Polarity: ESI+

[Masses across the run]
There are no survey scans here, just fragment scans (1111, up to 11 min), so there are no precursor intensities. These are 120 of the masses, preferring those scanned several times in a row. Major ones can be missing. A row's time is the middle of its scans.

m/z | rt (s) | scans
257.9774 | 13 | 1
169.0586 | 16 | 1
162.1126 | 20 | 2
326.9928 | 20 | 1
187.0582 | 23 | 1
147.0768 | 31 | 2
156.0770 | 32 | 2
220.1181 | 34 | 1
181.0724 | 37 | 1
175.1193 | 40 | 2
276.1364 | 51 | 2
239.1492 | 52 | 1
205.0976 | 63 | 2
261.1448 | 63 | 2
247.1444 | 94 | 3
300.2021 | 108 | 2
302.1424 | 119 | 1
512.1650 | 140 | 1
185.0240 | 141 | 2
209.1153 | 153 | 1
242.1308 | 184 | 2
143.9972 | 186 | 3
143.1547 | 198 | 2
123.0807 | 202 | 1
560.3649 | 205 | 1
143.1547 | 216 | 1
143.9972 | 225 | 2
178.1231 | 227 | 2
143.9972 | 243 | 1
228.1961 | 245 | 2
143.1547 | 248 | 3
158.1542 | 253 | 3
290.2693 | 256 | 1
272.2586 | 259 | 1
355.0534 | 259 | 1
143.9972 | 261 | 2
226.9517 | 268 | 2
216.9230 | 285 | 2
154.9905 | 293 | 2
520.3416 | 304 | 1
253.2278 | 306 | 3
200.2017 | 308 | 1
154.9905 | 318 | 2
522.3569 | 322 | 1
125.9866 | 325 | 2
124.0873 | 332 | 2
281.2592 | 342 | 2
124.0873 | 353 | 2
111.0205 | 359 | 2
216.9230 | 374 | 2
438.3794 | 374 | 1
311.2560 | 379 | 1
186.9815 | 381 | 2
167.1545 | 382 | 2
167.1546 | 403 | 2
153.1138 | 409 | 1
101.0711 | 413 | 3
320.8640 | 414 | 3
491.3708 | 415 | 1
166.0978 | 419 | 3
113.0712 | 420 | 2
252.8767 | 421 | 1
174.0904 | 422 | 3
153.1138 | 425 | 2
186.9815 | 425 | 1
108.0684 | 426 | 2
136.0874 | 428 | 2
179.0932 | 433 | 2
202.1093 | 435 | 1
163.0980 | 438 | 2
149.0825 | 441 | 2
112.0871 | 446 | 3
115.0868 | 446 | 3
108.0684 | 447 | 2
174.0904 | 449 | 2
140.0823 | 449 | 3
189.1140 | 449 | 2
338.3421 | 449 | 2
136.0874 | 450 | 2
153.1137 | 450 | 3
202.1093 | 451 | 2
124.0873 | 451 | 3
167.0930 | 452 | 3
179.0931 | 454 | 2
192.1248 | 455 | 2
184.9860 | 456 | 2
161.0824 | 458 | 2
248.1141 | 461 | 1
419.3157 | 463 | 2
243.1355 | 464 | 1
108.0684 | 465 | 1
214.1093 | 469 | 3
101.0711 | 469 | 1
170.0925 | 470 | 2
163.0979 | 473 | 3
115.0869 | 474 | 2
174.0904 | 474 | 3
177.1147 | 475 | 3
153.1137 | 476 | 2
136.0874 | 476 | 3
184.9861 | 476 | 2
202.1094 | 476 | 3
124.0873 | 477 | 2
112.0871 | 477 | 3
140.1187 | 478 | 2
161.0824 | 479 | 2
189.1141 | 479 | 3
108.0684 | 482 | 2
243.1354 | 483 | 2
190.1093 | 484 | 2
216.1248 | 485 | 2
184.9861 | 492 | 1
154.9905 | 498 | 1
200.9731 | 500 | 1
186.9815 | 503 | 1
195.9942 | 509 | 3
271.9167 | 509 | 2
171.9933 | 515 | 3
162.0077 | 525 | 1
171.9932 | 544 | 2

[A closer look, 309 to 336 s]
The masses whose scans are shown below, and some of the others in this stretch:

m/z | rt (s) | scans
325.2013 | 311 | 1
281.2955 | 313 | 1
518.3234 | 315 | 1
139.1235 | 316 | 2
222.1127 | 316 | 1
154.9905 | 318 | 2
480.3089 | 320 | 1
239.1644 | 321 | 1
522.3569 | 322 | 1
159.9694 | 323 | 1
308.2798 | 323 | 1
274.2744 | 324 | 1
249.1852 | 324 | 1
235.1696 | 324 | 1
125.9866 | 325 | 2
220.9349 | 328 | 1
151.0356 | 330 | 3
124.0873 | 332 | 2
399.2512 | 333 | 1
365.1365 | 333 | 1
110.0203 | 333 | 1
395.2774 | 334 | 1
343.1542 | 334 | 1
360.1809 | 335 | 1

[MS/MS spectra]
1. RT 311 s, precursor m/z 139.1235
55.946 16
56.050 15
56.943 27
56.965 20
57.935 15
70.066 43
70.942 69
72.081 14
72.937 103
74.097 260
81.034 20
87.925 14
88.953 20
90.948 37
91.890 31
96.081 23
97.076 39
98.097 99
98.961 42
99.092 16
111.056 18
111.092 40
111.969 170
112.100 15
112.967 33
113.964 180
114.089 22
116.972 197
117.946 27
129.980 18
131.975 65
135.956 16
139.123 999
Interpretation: Best ion formula, uncertain: C8H15N2+. The call may need more than this one scan.

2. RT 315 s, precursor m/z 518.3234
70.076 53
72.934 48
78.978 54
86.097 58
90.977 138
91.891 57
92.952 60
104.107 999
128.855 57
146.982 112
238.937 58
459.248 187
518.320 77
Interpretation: Likely the lipid LPC 16:0 (C24H50NO7P, [M+Na]+). This ion alone may not settle the call. Confidence 0.84.
Annotated peaks:
  m/z 518.320 C24H50NNaO7P+ precursor
  m/z 459.248 C21H41NaO7P+ loss of C3H9N
  m/z 146.982 C2H5NaO4P+
  m/z 104.107 C5H14NO+
  m/z 86.097 C5H12N+

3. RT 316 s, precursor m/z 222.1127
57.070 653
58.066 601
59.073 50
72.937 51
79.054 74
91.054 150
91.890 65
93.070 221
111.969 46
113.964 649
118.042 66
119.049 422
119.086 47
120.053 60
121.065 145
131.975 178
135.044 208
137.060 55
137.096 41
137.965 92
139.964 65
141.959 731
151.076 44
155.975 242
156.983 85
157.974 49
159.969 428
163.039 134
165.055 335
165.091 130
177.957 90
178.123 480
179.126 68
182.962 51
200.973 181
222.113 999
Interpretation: Best ion formula, uncertain: C12H16NO3+. Confidence 0.85.
Annotated peaks:
  m/z 222.113 C12H16NO3+ precursor
  m/z 178.123 C11H16NO+ loss of CO2
  m/z 165.091 C10H13O2+ loss of C2H3NO
  m/z 165.055 C9H9O3+ loss of C3H7N
  m/z 163.039 C9H7O3+ loss of C3H9N
  m/z 151.076 C9H11O2+ loss of C3H5NO
  m/z 137.096 C9H13O+ loss of C3H3NO2
  m/z 137.060 C8H9O2+ loss of C4H7NO
  m/z 135.044 C8H7O2+ loss of C4H9NO
  m/z 121.065 C8H9O+
  m/z 119.086 C9H11+
  m/z 119.049 C8H7O+
  m/z 93.070 C7H9+
  m/z 91.054 C7H7+
  m/z 79.054 C6H7+
  m/z 58.066 C3H8N+
  m/z 57.070 C4H9+

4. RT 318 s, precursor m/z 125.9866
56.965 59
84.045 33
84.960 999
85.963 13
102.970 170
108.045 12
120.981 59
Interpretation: Probably not a sample metabolite as such: calcium adduct ion, CaC3H4NO2+. Confidence 0.65.

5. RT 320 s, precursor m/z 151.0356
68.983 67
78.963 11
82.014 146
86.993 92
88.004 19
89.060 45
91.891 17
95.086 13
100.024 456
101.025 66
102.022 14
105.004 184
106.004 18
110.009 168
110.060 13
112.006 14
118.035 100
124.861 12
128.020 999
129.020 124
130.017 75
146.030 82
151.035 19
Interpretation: Probably not a sample metabolite as such: magnesium adduct ion, MgC5H7N2O2+. Confidence 0.79.

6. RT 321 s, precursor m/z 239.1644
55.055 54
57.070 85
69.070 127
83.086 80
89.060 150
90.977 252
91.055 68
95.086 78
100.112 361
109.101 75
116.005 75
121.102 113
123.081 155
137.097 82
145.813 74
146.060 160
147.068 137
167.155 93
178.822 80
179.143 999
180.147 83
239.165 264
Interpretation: Best ion formula, uncertain: C14H23O3+. Confidence 0.75.
Possible structures for C14H22O3 [M+H]+ (probability):
  [(4E,7E)-4,5-dimethyl-9-oxodeca-4,7-dienyl] acetate, CC(=O)C=CCC(C)=C(C)CCCOC(C)=O 0.13
  (4,4,6,7-tetramethyl-2-oxo-7-bicyclo[4.2.0]octanyl) acetate, CC(=O)OC1(C)CC2C(=O)CC(C)(C)CC21C 0.04
  COC(=O)C1(C)CCC2=C(C(C)CCO2)C1C 0.04
  none of these 0.79
Annotated peaks:
  m/z 239.165 C14H23O3+ precursor
  m/z 179.143 C12H19O+ loss of C2H4O2
  m/z 137.097 C9H13O+
  m/z 123.081 C8H11O+
  m/z 121.102 C9H13+
  m/z 109.101 C8H13+
  m/z 95.086 C7H11+
  m/z 91.055 C7H7+
  m/z 83.086 C6H11+
  m/z 69.070 C5H9+
  m/z 57.070 C4H9+
  m/z 55.055 C4H7+

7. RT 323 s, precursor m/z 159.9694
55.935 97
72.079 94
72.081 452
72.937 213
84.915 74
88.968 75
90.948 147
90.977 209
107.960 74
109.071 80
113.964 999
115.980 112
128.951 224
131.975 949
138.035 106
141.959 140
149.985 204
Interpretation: Likely inorganic or metal-containing ion. Confidence 0.80.

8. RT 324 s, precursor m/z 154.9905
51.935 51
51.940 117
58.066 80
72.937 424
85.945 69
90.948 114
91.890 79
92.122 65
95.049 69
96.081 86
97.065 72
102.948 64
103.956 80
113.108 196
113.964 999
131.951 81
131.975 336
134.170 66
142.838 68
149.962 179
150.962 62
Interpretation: Likely inorganic or metal-containing ion. Confidence 0.80.

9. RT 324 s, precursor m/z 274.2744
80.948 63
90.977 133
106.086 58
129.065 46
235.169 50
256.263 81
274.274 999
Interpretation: Composition C16H36NO2+; not identified further.

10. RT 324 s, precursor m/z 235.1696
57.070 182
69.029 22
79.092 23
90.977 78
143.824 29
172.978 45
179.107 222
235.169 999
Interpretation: [M+H]+ of C15H22O2, probably 3,5-Ditert-butyl-4-hydroxybenzaldehyde, CC(C)(C)c1cc(C=O)cc(C(C)(C)C)c1O. Confidence 0.84.
Possible structures for C15H22O2 [M+H]+ (probability):
  3,5-Ditert-butyl-4-hydroxybenzaldehyde, CC(C)(C)c1cc(C=O)cc(C(C)(C)C)c1O 0.84
  3,5-Di-tert-butylsalicylaldehyde, CC(C)(C)c1cc(C=O)c(O)c(C(C)(C)C)c1 0.08
  none of these 0.08
Annotated peaks:
  m/z 235.169 C15H23O2+ precursor
  m/z 179.107 C11H15O2+ from *c1cc(C=O)cc(C(C)(C)C)c1O
  m/z 57.070 C4H9+ from *C(C)(C)C

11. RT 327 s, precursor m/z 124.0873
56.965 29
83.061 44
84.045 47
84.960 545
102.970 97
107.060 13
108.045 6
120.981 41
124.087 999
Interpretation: Best ion formula, uncertain: C6H10N3+. May be an in-source fragment.

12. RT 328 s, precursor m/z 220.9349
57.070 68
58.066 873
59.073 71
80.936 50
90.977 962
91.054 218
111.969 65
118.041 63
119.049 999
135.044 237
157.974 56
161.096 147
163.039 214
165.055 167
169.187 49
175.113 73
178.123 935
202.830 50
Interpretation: Formula: undetermined. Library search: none.

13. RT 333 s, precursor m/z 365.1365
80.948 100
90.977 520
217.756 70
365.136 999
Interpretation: Composition C20H22NaO5+; not identified further. This ion alone may not settle the call.

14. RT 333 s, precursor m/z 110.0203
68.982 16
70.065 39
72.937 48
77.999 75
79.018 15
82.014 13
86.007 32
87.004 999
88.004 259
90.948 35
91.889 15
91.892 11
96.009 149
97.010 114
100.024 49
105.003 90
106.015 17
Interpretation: Likely inorganic or metal-containing ion. Confidence 0.91.

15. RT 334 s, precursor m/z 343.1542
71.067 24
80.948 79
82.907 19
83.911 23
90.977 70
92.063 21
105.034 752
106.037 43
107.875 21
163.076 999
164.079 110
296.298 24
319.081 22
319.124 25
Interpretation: Tentatively Di(propylene glycol) dibenzoate, CC(COCC(C)OC(=O)c1ccccc1)OC(=O)c1ccccc1 or a related isomer (C20H22O5, [M+H]+). A better scan would help confirm this. Confidence 0.53.
Possible structures for C20H22O5 [M+H]+ (probability):
  Di(propylene glycol) dibenzoate, CC(COCC(C)OC(=O)c1ccccc1)OC(=O)c1ccccc1 0.35
  2-(2-benzoyloxypropoxy)propyl benzoate, CC(COC(=O)c1ccccc1)OCC(C)OC(=O)c1ccccc1 0.18
  3-(3-benzoyloxypropoxy)propyl benzoate, O=C(OCCCOCCCOC(=O)c1ccccc1)c1ccccc1 0.08
  none of these 0.39
Annotated peaks:
  m/z 163.076 C10H11O2+
  m/z 105.034 C7H5O+

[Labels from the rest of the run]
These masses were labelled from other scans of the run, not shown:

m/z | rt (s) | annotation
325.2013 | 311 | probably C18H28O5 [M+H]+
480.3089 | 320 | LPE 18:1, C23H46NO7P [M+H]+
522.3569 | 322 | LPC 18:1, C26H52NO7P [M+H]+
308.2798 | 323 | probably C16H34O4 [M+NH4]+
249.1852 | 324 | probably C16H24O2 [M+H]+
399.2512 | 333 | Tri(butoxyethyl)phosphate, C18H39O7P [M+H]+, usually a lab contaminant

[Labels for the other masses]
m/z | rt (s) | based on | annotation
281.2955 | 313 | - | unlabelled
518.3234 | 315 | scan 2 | likely LPC 16:0, C24H50NO7P [M+Na]+
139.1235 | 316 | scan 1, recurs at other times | tentatively C8H15N2+ (perhaps background, or a peak's tail)
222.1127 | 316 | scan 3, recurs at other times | tentatively C12H16NO3+ (perhaps background, or a peak's tail)
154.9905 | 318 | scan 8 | probably an inorganic or metal-containing ion
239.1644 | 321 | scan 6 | tentatively C14H23O3+
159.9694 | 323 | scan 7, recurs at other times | probably an inorganic or metal-containing ion (perhaps background, or a peak's tail)
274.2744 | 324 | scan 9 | probably C16H36NO2+
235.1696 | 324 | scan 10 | likely 3,5-Ditert-butyl-4-hydroxybenzaldehyde, C15H22O2 [M+H]+, usually a lab contaminant
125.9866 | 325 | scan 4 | probably a calcium adduct ion
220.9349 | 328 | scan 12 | unlabelled
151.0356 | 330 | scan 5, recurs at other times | probably a magnesium adduct ion (perhaps background, or a peak's tail)
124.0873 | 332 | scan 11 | tentatively C6H10N3+
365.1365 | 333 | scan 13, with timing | probably [M+Na]+ of the molecule that gives 343.1542 (tentatively Di(propylene glycol) dibenzoate or an isomer), usually a lab contaminant
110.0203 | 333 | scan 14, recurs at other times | probably an inorganic or metal-containing ion (perhaps background, or a peak's tail)
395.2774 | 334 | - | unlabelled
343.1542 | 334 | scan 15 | tentatively Di(propylene glycol) dibenzoate or an isomer, C20H22O5 [M+H]+, usually a lab contaminant
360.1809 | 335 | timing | probably [M+NH4]+ of the molecule that gives 343.1542 (tentatively Di(propylene glycol) dibenzoate or an isomer), usually a lab contaminant

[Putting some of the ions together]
- At 334 s, 3 masses probably come from one molecule, tentatively Di(propylene glycol) dibenzoate or an isomer (C20H22O5), usually a lab contaminant: 343.1542 [M+H]+, 365.1365 [M+Na]+ and 360.1809 [M+NH4]+.